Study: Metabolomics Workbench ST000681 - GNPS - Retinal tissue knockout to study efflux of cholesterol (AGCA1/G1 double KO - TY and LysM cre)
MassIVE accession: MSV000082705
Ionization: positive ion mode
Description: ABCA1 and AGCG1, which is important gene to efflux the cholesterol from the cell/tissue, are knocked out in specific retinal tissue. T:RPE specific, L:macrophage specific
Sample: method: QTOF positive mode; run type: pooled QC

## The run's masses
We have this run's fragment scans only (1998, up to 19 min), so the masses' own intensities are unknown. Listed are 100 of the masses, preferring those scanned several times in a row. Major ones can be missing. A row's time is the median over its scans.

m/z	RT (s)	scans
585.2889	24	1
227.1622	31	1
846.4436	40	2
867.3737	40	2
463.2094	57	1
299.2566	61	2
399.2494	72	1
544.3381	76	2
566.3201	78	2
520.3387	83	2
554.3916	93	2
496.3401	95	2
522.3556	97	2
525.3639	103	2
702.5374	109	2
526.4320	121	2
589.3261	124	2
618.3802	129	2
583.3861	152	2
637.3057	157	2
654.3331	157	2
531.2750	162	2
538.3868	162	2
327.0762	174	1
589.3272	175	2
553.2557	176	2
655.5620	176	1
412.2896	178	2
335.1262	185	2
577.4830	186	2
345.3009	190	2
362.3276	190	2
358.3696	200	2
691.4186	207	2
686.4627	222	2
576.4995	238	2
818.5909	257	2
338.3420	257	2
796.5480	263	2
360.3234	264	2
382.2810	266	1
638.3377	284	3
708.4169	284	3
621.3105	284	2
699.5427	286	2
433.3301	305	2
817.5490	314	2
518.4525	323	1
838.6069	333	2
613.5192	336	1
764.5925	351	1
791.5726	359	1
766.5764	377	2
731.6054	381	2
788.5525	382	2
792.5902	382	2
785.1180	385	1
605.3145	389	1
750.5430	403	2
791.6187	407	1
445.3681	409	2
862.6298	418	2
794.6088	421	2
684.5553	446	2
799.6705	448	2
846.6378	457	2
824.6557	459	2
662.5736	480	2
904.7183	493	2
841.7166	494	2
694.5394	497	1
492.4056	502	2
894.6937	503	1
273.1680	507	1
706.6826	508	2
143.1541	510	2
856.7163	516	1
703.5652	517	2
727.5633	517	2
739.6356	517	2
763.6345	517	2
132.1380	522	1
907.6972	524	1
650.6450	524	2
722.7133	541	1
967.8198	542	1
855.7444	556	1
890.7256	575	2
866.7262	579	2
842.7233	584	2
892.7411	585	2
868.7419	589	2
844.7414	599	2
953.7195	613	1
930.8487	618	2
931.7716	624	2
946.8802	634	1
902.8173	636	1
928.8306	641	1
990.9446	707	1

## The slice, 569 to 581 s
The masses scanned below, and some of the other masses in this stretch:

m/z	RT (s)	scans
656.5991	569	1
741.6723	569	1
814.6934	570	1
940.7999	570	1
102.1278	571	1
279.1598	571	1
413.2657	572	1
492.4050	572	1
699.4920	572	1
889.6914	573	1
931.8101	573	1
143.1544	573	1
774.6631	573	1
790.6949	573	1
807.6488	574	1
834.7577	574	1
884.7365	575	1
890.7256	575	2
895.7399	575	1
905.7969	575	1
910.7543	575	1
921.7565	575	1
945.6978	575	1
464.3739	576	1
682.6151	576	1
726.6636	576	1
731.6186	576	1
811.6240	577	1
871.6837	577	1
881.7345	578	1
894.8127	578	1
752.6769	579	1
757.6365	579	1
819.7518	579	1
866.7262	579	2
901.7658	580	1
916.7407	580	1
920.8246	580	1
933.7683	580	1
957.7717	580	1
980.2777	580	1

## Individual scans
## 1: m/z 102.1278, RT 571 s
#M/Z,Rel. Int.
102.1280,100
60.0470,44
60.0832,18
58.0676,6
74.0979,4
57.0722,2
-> Tentative composition C6H16N+. Possibly formed in the source.

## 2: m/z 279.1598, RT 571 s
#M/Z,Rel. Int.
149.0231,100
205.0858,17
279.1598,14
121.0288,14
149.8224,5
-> [M+H]+ of C16H22O4; probably Dibutyl phthalate, CCCCOC(=O)c1ccccc1C(=O)OCCCC or a near isomer. Class: Benzene and substituted derivatives.
Peak assignments: 121.0288: C7H5O2+; 149.0231: C8H5O3+; 205.0858: C12H13O3+ loss of C4H10O; 279.1598: C16H23O4+ (precursor)

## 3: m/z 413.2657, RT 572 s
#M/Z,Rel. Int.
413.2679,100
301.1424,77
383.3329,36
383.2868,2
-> Likely formula C24H38O4 ([M+Na]+, ion C24H38NaO4+).
Structure candidates for C24H38O4 [M+Na]+, most likely first: Dioctyl Phthalate, CCCCCCCCOC(=O)c1ccccc1C(=O)OCCCCCCCC, p=0.49; Diisooctyl phthalate, CC(C)CCCCCOC(=O)c1ccccc1C(=O)OCCCCCC(C)C, p=0.09; CCCCCCCCOC(=O)c1ccccc1C(=O)OCC(C)CC(C)(C)C, p=0.06; 2-O-(2-ethylhexyl) 1-O-octyl benzene-1,2-dicarboxylate, CCCCCCCCOC(=O)c1ccccc1C(=O)OCC(CC)CCCC, p=0.05; none of these, p=0.31
Peak assignments: 301.1424: C16H22NaO4+; 413.2679: C24H38NaO4+ (precursor)

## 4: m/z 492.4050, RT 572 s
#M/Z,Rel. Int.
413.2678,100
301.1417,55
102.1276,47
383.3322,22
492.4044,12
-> Tentative composition C30H54NO4+. This scan alone may not settle the call. Some main peaks are unassigned, so the spectrum may be mixed.

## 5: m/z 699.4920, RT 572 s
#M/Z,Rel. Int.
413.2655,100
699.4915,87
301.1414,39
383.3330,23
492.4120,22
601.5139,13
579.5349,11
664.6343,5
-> Likely formula C37H73O8P ([M+Na]+, ion C37H73NaO8P+). This scan alone may not settle the call.
Peak assignments: 383.3330: C27H43O+; 413.2655: C19H42O7P+; 579.5349: C35H72NaO4+; 601.5139: C37H70NaO4+ loss of H3PO4; 699.4915: C37H73NaO8P+ (precursor)

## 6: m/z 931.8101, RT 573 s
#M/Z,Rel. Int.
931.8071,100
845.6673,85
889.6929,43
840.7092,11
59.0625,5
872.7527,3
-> Tentative composition C57H107N2O7+. Another ion of the same compound would help confirm this. Some main peaks are unassigned, so the spectrum may be mixed.

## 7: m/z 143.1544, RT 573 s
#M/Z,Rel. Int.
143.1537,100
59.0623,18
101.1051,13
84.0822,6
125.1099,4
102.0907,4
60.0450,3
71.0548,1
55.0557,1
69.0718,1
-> Tentative composition C8H19N2+. Another ion of the same compound would help confirm this.

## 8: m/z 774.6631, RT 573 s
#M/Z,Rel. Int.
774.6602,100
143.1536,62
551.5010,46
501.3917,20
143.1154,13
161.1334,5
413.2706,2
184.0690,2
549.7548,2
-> Fragments with one fitting formula: 161.1334 C12H17+, 143.1536 C8H19N2+.

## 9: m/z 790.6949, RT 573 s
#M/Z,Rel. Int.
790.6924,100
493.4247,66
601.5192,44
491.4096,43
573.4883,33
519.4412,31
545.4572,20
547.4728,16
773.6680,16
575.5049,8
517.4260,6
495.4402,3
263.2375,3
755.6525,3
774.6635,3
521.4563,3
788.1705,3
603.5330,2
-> Level 3: TG 46:3 | C49H88O6 | [M+NH4]+.
Peak assignments: 263.2375: C18H31O+; 491.4096: C31H55O4+; 493.4247: C31H57O4+; 495.4402: C31H59O4+; 517.4260: C33H57O4+; 519.4412: C33H59O4+; 521.4563: C33H61O4+; 545.4572: C35H61O4+; 547.4728: C35H63O4+; 573.4883: C37H65O4+; 575.5049: C37H67O4+; 601.5192: C39H69O4+; 755.6525: C49H87O5+ loss of H2O + NH3; 773.6680: C49H89O6+ loss of NH3; 774.6635: C48H88NO6+ loss of CH4; 790.6924: C49H92NO6+ (precursor)

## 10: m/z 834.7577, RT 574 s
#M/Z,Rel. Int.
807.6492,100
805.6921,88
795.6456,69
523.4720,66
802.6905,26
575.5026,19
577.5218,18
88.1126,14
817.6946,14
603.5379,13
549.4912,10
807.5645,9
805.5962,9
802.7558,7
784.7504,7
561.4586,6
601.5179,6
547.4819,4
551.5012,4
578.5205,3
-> Tentative composition C52H100NO6+. Some main peaks are unassigned, so the spectrum may be mixed.

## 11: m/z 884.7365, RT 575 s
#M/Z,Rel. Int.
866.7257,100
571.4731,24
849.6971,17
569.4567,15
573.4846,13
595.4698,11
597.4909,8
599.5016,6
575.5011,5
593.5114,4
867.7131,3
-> Losses from the precursor: H2O to 866.7257, H2O + NH3 to 849.6971.

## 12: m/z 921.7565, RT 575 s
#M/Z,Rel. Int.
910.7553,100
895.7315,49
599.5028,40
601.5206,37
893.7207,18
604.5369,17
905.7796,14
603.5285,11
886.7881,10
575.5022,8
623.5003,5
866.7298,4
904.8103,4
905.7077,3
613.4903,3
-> Tentative composition C57H102NaO7+. Another ion of the same compound would help confirm this.
Peak assignments: 601.5206: C39H69O4+; 603.5285: C37H72NaO4+; 893.7207: C55H98NaO7+ loss of C2H4

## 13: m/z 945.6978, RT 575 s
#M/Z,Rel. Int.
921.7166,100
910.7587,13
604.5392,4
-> Tentative composition C61H94NaO6+. Another ion of the same compound would help confirm this. Some main peaks are unassigned, so the spectrum may be mixed.

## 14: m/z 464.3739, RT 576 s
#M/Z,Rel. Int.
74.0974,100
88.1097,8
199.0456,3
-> Tentative composition C28H50NO4+.
Peak assignments: 74.0974: C4H12N+

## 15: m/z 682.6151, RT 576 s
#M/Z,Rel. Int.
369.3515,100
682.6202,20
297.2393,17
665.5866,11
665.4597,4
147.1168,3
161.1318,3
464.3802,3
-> Lipid CE 18:2;O (C45H76O3, [M+NH4]+); chains and positions are not fixed.
Peak assignments: 369.3515: C27H45+; 665.5866: C45H77O3+ loss of NH3; 682.6202: C45H80NO3+ (precursor)

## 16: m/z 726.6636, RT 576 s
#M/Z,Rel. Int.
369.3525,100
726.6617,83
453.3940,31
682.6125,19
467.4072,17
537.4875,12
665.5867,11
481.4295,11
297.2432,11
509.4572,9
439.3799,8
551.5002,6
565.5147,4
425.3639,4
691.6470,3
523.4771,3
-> Lipid: TG 41:0 (C44H84O6, [M+NH4]+). Sum composition; the individual chains are not resolved.
Peak assignments: 297.2432: C18H33O3+; 369.3525: C27H45+; 439.3799: C27H51O4+; 453.3940: C28H53O4+; 467.4072: C29H55O4+; 509.4572: C32H61O4+; 537.4875: C34H65O4+; 551.5002: C35H67O4+; 565.5147: C36H69O4+; 726.6617: C44H88NO6+ (precursor)

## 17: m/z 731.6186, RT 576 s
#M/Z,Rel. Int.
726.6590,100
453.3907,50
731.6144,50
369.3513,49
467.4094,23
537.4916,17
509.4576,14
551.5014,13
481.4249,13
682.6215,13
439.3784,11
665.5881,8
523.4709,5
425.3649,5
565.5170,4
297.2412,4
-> Elutes with scan 16, and together they fit one molecule, C44H84O6, as [M+NH4]+ there and [M+Na]+ here. That would make the ion C44H84NaO6+.
Peak assignments: 425.3649: C26H49O4+; 509.4576: C32H61O4+; 731.6144: C44H84NaO6+ (precursor)

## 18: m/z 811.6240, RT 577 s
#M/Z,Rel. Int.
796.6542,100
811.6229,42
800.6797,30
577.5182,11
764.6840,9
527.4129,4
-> Comes out with scan 9, and the two masses fit one molecule, C49H88O6, as [M+NH4]+ there and [M+K]+ here. That would make the ion C49H88KO6+.

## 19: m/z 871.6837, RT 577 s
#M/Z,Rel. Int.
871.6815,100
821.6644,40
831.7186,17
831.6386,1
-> Tentative composition C55H92NaO6+.

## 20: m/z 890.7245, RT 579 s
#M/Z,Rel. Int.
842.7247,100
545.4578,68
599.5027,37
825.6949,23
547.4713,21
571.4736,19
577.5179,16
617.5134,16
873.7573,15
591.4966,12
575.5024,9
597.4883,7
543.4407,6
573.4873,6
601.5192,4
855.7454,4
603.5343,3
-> Tentative composition C57H96NO6+.
Peak assignments: 543.4407: C35H59O4+; 545.4578: C35H61O4+; 547.4713: C35H63O4+; 571.4736: C37H63O4+; 573.4873: C37H65O4+; 575.5024: C37H67O4+; 577.5179: C37H69O4+; 591.4966: C37H67O5+; 597.4883: C39H65O4+; 599.5027: C39H67O4+; 601.5192: C39H69O4+; 617.5134: C39H69O5+; 825.6949: C53H93O6+ loss of C4H3N

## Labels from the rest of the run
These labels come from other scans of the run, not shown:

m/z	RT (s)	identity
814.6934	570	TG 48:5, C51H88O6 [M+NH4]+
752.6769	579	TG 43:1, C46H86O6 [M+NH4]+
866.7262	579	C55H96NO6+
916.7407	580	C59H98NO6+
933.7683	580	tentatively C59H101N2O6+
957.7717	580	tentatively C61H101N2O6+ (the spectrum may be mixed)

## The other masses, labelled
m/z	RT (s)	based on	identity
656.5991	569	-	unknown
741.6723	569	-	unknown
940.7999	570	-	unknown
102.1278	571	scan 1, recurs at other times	tentatively C6H16N+ (perhaps background, or a peak's tail)
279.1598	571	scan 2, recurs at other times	likely Dibutyl phthalate or an isomer, C16H22O4 [M+H]+, usually a lab contaminant (perhaps background, or a peak's tail)
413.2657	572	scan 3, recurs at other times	probably C24H38O4 [M+Na]+ (perhaps background, or a peak's tail)
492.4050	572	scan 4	tentatively C30H54NO4+ (the spectrum may be mixed)
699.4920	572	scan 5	probably C37H73O8P [M+Na]+
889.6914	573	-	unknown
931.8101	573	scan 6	tentatively C57H107N2O7+ (the spectrum may be mixed)
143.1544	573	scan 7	tentatively C8H19N2+
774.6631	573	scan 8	unknown
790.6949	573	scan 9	TG 46:3, C49H88O6 [M+NH4]+
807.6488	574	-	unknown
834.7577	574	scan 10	tentatively C52H100NO6+ (the spectrum may be mixed)
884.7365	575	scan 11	unknown
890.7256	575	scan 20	tentatively C57H96NO6+
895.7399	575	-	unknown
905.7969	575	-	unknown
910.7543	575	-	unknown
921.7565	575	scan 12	tentatively C57H102NaO7+
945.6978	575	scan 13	tentatively C61H94NaO6+ (the spectrum may be mixed)
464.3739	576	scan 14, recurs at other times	tentatively C28H50NO4+ (perhaps background, or a peak's tail)
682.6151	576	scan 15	CE 18:2;O, C45H76O3 [M+NH4]+
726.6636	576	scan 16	TG 41:0, C44H84O6 [M+NH4]+
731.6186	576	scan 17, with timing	probably [M+Na]+ of the molecule that gives 726.6636 (TG 41:0)
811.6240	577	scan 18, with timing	probably [M+K]+ of the molecule that gives 790.6949 (TG 46:3)
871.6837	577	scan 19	tentatively C55H92NaO6+
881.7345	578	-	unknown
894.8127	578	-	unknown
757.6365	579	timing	probably [M+Na]+ of the molecule that gives 752.6769 (TG 43:1)
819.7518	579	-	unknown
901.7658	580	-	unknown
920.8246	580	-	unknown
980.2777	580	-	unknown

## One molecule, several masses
- At 573 s, 2 masses probably come from one molecule, TG 46:3 (C49H88O6): 790.6949 [M+NH4]+ and 811.6240 [M+K]+.
- At 576 s, 2 masses probably come from one molecule, TG 41:0 (C44H84O6): 726.6636 [M+NH4]+ and 731.6186 [M+Na]+.
- At 579 s, 2 masses probably come from one molecule, TG 43:1 (C46H86O6): 752.6769 [M+NH4]+ and 757.6365 [M+Na]+.